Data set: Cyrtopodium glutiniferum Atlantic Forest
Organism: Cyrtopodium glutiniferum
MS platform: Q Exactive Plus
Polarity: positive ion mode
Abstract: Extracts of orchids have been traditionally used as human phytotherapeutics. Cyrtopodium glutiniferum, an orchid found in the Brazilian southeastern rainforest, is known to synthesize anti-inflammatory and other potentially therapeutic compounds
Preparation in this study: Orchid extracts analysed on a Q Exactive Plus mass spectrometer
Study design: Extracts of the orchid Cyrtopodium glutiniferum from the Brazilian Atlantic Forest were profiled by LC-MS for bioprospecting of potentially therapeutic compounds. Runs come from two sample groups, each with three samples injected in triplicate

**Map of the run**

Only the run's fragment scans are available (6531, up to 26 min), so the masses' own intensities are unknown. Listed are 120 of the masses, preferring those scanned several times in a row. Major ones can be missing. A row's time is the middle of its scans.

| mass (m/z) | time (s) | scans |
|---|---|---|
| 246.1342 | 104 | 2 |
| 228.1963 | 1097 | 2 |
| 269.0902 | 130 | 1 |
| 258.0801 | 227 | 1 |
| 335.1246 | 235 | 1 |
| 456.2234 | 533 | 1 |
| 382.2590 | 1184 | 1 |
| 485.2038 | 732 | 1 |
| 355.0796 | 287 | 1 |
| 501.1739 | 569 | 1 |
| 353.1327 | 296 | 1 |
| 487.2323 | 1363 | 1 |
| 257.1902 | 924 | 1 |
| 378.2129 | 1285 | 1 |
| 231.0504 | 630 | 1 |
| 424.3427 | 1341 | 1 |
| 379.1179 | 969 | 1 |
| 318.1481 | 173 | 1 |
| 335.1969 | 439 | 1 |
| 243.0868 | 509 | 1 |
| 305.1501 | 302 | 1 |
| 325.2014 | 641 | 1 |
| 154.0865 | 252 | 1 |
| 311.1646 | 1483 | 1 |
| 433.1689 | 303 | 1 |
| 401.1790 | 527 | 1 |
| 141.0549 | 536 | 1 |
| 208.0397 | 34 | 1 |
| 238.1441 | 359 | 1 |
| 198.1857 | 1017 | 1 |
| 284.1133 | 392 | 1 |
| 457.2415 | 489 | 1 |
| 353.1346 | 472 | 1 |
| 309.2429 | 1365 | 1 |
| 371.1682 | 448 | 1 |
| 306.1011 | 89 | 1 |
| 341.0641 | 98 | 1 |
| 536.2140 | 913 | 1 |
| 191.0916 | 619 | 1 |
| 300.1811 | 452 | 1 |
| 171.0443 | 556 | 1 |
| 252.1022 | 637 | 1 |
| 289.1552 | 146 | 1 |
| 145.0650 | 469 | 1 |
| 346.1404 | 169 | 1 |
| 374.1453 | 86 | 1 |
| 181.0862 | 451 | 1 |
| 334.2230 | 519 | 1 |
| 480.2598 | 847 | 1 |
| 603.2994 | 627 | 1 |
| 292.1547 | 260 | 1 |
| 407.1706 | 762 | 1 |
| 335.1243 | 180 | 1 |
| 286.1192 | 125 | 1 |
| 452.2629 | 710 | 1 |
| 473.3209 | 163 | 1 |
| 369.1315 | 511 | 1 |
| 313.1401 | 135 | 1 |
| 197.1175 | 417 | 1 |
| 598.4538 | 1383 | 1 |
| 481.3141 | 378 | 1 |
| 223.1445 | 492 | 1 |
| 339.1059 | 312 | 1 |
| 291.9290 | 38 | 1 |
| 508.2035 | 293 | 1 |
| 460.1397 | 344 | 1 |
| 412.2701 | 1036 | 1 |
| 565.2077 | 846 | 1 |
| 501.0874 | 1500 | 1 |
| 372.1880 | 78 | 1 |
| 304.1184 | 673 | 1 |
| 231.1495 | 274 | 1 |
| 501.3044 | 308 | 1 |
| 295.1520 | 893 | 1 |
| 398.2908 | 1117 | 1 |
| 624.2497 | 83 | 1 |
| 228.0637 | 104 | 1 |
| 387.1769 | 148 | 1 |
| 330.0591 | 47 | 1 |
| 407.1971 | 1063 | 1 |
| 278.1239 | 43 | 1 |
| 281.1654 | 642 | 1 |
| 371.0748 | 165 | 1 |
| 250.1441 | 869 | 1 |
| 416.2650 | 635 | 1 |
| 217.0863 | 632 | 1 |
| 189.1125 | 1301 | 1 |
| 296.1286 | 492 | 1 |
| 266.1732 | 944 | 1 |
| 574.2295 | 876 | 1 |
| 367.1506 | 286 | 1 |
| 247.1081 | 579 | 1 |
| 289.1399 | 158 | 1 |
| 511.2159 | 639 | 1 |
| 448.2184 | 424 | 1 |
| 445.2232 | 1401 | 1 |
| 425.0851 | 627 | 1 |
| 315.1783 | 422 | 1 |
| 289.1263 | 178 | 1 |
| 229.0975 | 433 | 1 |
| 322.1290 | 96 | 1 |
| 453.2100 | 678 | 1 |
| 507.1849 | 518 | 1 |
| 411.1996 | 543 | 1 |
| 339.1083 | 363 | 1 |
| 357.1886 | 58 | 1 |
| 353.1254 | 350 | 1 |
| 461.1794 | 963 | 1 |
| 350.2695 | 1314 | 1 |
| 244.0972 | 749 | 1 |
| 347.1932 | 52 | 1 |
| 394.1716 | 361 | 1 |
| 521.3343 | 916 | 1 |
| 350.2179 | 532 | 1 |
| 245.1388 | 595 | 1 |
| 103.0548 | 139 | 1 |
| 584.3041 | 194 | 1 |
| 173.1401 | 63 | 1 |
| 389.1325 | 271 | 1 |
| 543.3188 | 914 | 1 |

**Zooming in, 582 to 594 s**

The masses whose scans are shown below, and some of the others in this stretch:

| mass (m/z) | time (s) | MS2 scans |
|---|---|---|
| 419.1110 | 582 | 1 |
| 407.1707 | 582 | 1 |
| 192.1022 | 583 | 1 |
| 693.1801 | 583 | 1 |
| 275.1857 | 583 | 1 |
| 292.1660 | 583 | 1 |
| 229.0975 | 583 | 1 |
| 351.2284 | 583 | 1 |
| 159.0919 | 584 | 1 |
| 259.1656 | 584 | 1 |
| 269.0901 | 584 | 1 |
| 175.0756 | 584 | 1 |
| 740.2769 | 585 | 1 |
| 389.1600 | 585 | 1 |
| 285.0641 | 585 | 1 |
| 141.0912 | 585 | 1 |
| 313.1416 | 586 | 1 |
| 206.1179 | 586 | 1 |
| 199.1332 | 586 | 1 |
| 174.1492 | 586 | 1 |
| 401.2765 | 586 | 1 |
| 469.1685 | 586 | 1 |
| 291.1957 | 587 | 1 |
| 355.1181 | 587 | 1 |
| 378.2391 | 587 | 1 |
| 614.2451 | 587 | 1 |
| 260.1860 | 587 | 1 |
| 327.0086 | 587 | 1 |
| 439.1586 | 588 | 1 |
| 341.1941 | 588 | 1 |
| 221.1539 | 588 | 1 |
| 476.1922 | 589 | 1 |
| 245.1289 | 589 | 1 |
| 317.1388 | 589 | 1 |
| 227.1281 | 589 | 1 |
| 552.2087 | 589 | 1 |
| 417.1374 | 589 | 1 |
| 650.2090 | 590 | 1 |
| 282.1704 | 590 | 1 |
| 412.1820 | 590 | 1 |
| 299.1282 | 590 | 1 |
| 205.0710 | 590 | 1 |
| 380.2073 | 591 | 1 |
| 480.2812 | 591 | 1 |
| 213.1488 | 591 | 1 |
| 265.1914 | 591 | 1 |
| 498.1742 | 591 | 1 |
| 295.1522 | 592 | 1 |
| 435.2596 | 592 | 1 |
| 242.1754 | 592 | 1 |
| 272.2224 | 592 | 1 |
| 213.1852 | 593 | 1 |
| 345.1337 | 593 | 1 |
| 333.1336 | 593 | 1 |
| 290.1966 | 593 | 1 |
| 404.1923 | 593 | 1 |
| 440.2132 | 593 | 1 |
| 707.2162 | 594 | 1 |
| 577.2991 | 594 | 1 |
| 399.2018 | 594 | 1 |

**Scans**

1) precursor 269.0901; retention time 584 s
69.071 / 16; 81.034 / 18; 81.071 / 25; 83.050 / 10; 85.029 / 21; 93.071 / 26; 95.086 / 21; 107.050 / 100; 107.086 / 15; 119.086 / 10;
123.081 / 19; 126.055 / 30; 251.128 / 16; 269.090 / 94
Ion formula probably C13H14N2NaO3+. Another ion of the same compound would help confirm this.
Peak formulas, by exact mass:
69.071 C5H9+
81.034 C5H5O+
81.071 C6H9+
83.050 C5H7O+
85.029 C4H5O2+
93.071 C7H9+
95.086 C7H11+
107.050 C7H7O+
107.086 C8H11+
119.086 C9H11+
123.081 C8H11O+
126.055 C6H8NO2+
269.090 precursor

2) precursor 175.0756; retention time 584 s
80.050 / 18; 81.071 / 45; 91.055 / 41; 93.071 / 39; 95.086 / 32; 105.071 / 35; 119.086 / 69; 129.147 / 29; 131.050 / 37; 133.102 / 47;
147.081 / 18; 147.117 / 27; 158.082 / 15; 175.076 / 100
Mass differences fit CO to 147.081. Small ions: 119.086 C9H11+, 105.071 C8H9+, 95.086 C7H11+, 93.071 C7H9+, 91.055 C7H7+, 81.071 C6H9+, 80.050 C5H6N+. No confident formula. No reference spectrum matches.

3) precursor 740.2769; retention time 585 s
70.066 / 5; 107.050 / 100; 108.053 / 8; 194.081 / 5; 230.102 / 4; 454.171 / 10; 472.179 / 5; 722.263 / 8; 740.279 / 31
Ion formula probably C34H46NO17+.
Peak formulas, by exact mass:
70.066 C4H8N+
107.050 C7H7O+
194.081 C10H12NO3+
454.171 C18H30O13+•
740.279 precursor

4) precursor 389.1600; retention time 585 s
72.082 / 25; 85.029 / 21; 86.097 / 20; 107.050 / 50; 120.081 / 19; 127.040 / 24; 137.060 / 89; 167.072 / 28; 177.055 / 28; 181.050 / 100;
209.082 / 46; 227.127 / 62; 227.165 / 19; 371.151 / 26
Mass differences fit H2O to 371.151. Small ions: 167.072 C9H11O3+, 127.040 C6H7O3+, 120.081 C8H10N+, 107.050 C7H7O+, 86.097 C5H12N+, 85.029 C4H5O2+. No confident formula. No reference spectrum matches.

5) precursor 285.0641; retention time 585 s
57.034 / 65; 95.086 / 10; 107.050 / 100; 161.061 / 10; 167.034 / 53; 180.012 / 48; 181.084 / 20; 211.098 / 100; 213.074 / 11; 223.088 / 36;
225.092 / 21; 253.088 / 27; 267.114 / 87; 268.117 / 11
Small ions: 107.050 C7H7O+, 95.086 C7H11+. No confident formula. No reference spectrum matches.

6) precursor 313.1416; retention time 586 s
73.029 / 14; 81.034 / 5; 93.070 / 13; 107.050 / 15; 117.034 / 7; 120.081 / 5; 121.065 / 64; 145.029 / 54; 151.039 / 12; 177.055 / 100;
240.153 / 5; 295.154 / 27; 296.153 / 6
Ion formula probably C14H26KO5+. Another ion of the same compound would help confirm this.

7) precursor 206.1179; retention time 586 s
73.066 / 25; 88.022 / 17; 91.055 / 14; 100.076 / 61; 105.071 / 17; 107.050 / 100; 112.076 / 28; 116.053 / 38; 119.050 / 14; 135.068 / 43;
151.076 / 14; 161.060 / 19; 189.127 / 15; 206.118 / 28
C12H16NO2+; most likely C12H15NO2 as [M+H]+. No structure assigned.
Peak formulas, by exact mass:
73.066 C4H9O+
91.055 C7H7+
100.076 C5H10NO+
105.071 C8H9+
107.050 C7H7O+ loss of C5H9NO
112.076 C6H10NO+ loss of C6H6O
119.050 C8H7O+ loss of C4H9NO
135.068 C8H9NO+•
151.076 C9H11O2+ loss of C3H5N
161.060 C10H9O2+ loss of C2H7N
206.118 precursor

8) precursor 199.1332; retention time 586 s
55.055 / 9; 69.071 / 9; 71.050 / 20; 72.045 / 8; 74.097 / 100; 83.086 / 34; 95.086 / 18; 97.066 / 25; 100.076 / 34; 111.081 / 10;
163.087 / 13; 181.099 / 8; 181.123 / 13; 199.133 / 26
C11H19O3+; most likely C11H18O3 as [M+H]+. No structure assigned.

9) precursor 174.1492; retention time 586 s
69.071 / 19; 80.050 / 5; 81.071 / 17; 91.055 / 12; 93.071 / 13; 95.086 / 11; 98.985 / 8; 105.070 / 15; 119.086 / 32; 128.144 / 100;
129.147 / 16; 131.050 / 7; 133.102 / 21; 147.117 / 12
C9H20NO2+; most likely C9H19NO2 as [M+H]+. No structure assigned.
Peak formulas, by exact mass:
69.071 C5H9+
80.050 C5H6N+
81.071 C6H9+
91.055 C7H7+
93.071 C7H9+
95.086 C7H11+
128.144 C8H18N+ loss of CH2O2

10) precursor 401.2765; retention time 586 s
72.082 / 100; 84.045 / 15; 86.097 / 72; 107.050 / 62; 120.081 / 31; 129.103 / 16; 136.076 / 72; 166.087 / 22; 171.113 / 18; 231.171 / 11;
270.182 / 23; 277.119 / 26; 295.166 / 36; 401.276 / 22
Ion formula probably C19H37N4O5+. This spectrum alone may not be enough to confirm it.
Peak formulas, by exact mass:
72.082 C4H10N+
84.045 C4H6NO+
86.097 C5H12N+
107.050 C7H7O+
120.081 C8H10N+
129.103 C6H13N2O+
136.076 C8H10NO+
166.087 C9H12NO2+
171.113 C8H15N2O2+
231.171 C11H23N2O3+
401.276 precursor

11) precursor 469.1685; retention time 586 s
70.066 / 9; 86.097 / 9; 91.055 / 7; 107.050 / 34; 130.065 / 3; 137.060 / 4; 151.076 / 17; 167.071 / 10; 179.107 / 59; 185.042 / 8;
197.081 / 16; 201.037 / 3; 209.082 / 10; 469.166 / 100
Small ions: 130.065 C9H8N+, 107.050 C7H7O+, 91.055 C7H7+, 86.097 C5H12N+, 70.066 C4H8N+. No confident formula. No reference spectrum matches.

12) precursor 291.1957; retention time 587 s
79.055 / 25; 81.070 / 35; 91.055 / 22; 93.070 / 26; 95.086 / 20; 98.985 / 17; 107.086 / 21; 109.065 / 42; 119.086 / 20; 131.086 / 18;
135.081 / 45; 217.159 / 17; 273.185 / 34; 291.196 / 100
Mass differences fit H2O to 273.185. Small ions: 135.081 C9H11O+, 119.086 C9H11+, 109.065 C7H9O+, 107.086 C8H11+, 95.086 C7H11+, 93.070 C7H9+, 91.055 C7H7+, 81.070 C6H9+, 79.055 C6H7+. No confident formula. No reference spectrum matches.

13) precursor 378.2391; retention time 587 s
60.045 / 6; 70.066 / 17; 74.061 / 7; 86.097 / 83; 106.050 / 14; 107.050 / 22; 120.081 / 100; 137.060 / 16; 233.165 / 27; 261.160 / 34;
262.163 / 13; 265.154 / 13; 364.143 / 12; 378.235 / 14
C20H32N3O4+; most likely C20H31N3O4 as [M+H]+. No structure assigned.
Peak formulas, by exact mass:
60.045 C2H6NO+
70.066 C4H8N+
74.061 C3H8NO+
86.097 C5H12N+
106.050 C3H8NO3+
107.050 C7H7O+
120.081 C8H10N+
137.060 C8H9O2+
Structure candidates for C20H31N3O4 [M+H]+, most likely first:
Ile-Phe-Val, CCC(C)C(N)C(=O)NC(Cc1ccccc1)C(=O)NC(C(=O)O)C(C)C (0.12)
other (0.88)

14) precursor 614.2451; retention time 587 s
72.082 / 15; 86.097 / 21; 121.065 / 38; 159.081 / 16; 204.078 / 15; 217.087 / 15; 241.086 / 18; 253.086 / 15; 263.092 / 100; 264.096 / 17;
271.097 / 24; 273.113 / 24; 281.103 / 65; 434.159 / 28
Ion formula C28H40NO14+; adduct and structure open. Likely class: Lignan glycosides.
Peak formulas, by exact mass:
121.065 C8H9O+
159.081 C11H11O+
217.087 C13H13O3+
241.086 C15H13O3+
263.092 C14H15O5+
273.113 C16H17O4+
281.103 C14H17O6+
434.159 C22H26O9+•

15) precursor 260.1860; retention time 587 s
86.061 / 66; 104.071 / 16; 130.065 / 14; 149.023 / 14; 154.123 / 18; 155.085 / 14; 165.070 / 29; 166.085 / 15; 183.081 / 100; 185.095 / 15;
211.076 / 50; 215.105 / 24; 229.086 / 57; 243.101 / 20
Ion formula probably C13H26NO4+. A better scan would help confirm this. Some main peaks are unassigned, so the spectrum may be mixed.

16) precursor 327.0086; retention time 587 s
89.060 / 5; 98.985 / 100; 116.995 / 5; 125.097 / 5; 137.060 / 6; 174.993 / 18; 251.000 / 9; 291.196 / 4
Ion formula probably C9H19Cl3O4P+.

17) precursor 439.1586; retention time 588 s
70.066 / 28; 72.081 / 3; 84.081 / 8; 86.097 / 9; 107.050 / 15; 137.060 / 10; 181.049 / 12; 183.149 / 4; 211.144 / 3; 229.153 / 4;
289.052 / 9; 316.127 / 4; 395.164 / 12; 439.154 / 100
Small ions: 107.050 C7H7O+, 86.097 C5H12N+, 84.081 C5H10N+, 72.081 C4H10N+. No confident formula. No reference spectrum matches.

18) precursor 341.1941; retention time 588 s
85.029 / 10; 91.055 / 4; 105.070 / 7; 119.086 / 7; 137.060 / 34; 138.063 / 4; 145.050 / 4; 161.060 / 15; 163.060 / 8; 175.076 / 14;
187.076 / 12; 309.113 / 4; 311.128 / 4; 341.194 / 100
Ion formula probably C16H30NaO6+. Another ion of the same compound would help confirm this.
Peak formulas, by exact mass:
85.029 C4H5O2+
91.055 C7H7+
105.070 C8H9+
119.086 C9H11+
137.060 C8H9O2+
145.050 C6H9O4+
161.060 C10H9O2+
163.060 C6H11O5+
175.076 C11H11O2+
341.194 precursor

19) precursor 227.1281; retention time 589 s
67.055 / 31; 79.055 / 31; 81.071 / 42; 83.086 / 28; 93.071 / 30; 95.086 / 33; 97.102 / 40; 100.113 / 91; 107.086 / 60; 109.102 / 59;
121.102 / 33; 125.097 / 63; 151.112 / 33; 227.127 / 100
C12H19O4+; most likely C12H18O4 as [M+H]+. No structure assigned.
Peak formulas, by exact mass:
67.055 C5H7+
79.055 C6H7+
81.071 C6H9+
83.086 C6H11+
93.071 C7H9+
95.086 C7H11+
97.102 C7H13+
107.086 C8H11+
109.102 C8H13+
121.102 C9H13+
125.097 C8H13O+
151.112 C10H15O+ loss of C2H4O3
227.127 precursor

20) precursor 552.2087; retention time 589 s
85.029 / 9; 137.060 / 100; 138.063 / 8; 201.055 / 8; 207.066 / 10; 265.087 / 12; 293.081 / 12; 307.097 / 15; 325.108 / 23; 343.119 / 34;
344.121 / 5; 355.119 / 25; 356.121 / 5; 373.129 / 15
[M+NH4]+ of C26H30O12; a weak lead is Aegineoside, COc1cc(C2Oc3c(OC)cc(C=CC(=O)O)cc3C2CO)ccc1OC1OC(CO)C(O)C(O)C1O or something close to it. Likely class: 2-arylbenzofuran flavonoids.
Peak formulas, by exact mass:
85.029 C4H5O2+
137.060 C8H9O2+
201.055 C12H9O3+
207.066 C11H11O4+
265.087 C17H13O3+
325.108 C19H17O5+
343.119 C19H19O6+
355.119 C20H19O6+

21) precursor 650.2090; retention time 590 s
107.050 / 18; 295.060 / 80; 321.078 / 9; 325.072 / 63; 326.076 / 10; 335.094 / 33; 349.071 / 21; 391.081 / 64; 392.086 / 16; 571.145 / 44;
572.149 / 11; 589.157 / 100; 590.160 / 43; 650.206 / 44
Small ions: 107.050 C7H7O+. No confident formula. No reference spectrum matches.

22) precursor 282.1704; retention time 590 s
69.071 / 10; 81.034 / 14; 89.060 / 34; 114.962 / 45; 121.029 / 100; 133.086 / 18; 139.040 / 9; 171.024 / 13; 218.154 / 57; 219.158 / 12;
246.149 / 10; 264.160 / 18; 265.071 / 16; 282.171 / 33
C15H24NO4+; most likely C15H23NO4 as [M+H]+. No structure assigned.
Peak formulas, by exact mass:
69.071 C5H9+
81.034 C5H5O+
121.029 C7H5O2+
139.040 C7H7O3+
218.154 C14H20NO+ loss of CH2O2 + H2O
246.149 C15H20NO2+ loss of 2 H2O
264.160 C15H22NO3+ loss of H2O
282.171 precursor
Structure candidates for C15H23NO4 [M+H]+, most likely first:
Cycloheximide, CC1CC(C)C(=O)C(C(O)CC2CC(=O)NC(=O)C2)C1 (0.06)
Myxofacycline C, CC(C)CCCCC(=O)c1cc(CCCC(=O)O)no1 (0.04)
other (0.90)

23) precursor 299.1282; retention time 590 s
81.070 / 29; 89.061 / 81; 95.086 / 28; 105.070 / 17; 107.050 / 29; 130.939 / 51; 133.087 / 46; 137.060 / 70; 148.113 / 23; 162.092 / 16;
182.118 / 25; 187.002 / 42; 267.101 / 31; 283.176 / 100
Small ions: 148.113 C10H14N+, 133.087 C6H13O3+, 107.050 C7H7O+, 105.070 C8H9+, 95.086 C7H11+, 81.070 C6H9+. No confident formula. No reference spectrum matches.

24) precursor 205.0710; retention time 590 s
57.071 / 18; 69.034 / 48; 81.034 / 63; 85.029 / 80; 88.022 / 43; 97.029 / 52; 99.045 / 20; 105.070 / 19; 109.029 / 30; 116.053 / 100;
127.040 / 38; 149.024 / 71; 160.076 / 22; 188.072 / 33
Ion formula C8H13O6+; adduct and structure open.

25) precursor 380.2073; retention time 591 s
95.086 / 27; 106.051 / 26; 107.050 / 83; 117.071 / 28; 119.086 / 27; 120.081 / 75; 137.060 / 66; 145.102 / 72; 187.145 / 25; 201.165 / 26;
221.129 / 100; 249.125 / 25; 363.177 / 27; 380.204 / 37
Ion formula probably C20H30NO6+.
Peak formulas, by exact mass:
95.086 C7H11+
107.050 C7H7O+
117.071 C9H9+
119.086 C9H11+
137.060 C8H9O2+
145.102 C11H13+
201.165 C15H21+

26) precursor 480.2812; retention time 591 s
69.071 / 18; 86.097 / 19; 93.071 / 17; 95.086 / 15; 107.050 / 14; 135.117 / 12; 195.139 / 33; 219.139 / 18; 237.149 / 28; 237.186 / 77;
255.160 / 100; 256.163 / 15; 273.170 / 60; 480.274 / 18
Tentative formulas, best first: C22H42NO10+, score 0.85. If C22H42NO10+: assigned product ions: 273.170 C14H25O5+, 255.160 C14H23O4+, 237.186 C15H25O2+, 237.149 C14H21O3+, 219.139 C14H19O2+, 195.139 C12H19O2+, 135.117 C10H15+, 107.050 C7H7O+, 95.086 C7H11+, 93.071 C7H9+, 69.071 C5H9+. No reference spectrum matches.

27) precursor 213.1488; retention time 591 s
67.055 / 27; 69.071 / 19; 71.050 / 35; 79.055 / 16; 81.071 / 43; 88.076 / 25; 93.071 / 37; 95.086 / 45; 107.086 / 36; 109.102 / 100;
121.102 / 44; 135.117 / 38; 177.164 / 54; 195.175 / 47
C12H21O3+; most likely C12H20O3 as [M+H]+. No structure assigned.
Peak formulas, by exact mass:
67.055 C5H7+
69.071 C5H9+
71.050 C4H7O+
79.055 C6H7+
81.071 C6H9+
93.071 C7H9+
95.086 C7H11+
107.086 C8H11+
109.102 C8H13+
121.102 C9H13+ loss of C3H8O3
135.117 C10H15+ loss of C2H6O3

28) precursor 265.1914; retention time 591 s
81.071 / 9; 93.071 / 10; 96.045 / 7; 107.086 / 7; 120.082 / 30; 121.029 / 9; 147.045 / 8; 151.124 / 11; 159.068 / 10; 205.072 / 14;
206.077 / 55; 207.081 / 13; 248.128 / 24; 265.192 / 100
Ion formula probably C15H25N2O2+. This spectrum alone may not be enough to confirm it.

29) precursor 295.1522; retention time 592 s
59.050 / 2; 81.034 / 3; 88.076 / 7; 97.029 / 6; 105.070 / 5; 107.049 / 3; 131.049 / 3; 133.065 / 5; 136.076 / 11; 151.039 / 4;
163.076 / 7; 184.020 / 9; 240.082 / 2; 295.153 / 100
Ion formula C14H24NaO5+; adduct and structure open. Another ion of the same compound would help confirm this.
Peak formulas, by exact mass:
59.050 C3H7O+
81.034 C5H5O+
97.029 C5H5O2+
105.070 C8H9+
107.049 C7H7O+
131.049 C9H7O+
133.065 C9H9O+
151.039 C8H7O3+
295.153 precursor

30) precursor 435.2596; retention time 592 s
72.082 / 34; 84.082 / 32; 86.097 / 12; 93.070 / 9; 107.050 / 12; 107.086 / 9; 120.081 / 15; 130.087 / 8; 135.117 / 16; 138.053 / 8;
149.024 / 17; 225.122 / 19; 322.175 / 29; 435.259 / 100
Small ions: 149.024 C8H5O3+, 135.117 C10H15+, 130.087 C6H12NO2+, 120.081 C8H10N+, 107.086 C8H11+, 107.050 C7H7O+, 93.070 C7H9+, 86.097 C5H12N+, 84.082 C5H10N+. No confident formula. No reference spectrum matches.

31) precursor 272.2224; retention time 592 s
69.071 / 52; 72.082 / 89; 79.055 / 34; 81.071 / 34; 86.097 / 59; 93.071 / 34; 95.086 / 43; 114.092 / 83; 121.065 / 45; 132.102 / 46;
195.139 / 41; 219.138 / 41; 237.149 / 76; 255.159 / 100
Ion formula probably C15H30NO3+. A better scan would help confirm this.
Peak formulas, by exact mass:
69.071 C5H9+
79.055 C6H7+
81.071 C6H9+
93.071 C7H9+
95.086 C7H11+
121.065 C8H9O+
195.139 C12H19O2+

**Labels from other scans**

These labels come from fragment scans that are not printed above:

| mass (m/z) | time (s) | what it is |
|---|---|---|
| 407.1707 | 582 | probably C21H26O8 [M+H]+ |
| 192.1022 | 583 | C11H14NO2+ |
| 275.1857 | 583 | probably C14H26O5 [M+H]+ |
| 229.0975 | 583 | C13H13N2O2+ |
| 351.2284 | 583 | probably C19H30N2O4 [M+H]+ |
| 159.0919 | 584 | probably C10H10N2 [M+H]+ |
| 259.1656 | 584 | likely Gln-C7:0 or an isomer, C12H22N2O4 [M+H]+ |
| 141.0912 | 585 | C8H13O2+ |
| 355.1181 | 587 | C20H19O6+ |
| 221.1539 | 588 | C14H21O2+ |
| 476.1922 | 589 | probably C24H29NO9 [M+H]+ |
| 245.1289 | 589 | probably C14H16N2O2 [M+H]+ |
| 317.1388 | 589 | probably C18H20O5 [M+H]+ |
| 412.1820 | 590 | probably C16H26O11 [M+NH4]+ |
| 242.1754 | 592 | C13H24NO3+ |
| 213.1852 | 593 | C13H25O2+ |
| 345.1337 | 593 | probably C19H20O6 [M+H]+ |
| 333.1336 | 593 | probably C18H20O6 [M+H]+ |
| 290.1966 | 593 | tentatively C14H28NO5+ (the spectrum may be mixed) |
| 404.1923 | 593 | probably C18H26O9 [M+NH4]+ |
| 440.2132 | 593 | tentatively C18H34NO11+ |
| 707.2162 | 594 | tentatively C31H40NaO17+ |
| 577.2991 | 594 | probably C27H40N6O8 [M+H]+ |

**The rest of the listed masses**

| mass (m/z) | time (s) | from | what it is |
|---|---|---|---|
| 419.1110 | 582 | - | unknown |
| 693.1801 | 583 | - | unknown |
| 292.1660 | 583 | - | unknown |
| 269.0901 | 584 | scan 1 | tentatively C13H14N2NaO3+ |
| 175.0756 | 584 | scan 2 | unknown |
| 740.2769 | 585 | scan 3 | tentatively C34H46NO17+ |
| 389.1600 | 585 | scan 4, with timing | probably [M+H-H2O]+ of the molecule that gives 407.1707 (C21H26O8) |
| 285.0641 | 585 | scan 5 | unknown |
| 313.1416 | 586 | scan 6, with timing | probably [M+K]+ of the molecule that gives 275.1857 (C14H26O5) |
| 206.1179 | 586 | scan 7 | probably C12H15NO2 [M+H]+ |
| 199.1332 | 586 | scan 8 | probably C11H18O3 [M+H]+ |
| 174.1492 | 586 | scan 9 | probably C9H19NO2 [M+H]+ |
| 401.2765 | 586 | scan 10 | tentatively C19H37N4O5+ |
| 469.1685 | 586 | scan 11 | unknown |
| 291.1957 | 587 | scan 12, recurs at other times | unknown (perhaps background, or a peak's tail) |
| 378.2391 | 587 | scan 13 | probably C20H31N3O4 [M+H]+ |
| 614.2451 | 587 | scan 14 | C28H40NO14+ |
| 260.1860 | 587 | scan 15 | tentatively C13H26NO4+ (the spectrum may be mixed) |
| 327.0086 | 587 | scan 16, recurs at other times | tentatively C9H19Cl3O4P+ (perhaps background, or a peak's tail) |
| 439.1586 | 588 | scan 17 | unknown |
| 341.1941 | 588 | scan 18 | tentatively C16H30NaO6+ |
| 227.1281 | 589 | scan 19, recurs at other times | probably C12H18O4 [M+H]+ (perhaps background, or a peak's tail) |
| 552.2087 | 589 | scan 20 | tentatively Aegineoside or an isomer, C26H30O12 [M+NH4]+ |
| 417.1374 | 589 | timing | probably [M+Na]+ of the molecule that gives 412.1820 (C16H26O11) |
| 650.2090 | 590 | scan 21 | unknown |
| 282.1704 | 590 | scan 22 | probably C15H23NO4 [M+H]+ |
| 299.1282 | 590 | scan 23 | unknown |
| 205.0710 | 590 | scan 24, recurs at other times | probably C8H13O6+ (perhaps background, or a peak's tail) |
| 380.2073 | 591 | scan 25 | tentatively C20H30NO6+ |
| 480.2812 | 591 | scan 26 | unknown |
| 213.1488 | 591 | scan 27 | probably C12H20O3 [M+H]+ |
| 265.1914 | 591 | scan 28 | tentatively C15H25N2O2+ |
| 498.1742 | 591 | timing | probably [M+Na]+ of the molecule that gives 476.1922 (C24H29NO9) |
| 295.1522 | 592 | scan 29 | probably C14H24NaO5+ |
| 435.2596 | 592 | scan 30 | unknown |
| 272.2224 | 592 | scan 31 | tentatively C15H30NO3+ |
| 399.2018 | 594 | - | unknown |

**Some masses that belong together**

- At 582 s, 2 masses probably come from one molecule, C21H26O8: 407.1707 [M+H]+ and 389.1600 [M+H-H2O]+.
- At 583 s, 2 masses probably come from one molecule, C14H26O5: 275.1857 [M+H]+ and 313.1416 [M+K]+.
- At 589 s, 2 masses probably come from one molecule, C24H29NO9: 476.1922 [M+H]+ and 498.1742 [M+Na]+.
- At 590 s, 2 masses probably come from one molecule, C16H26O11: 412.1820 [M+NH4]+ and 417.1374 [M+Na]+.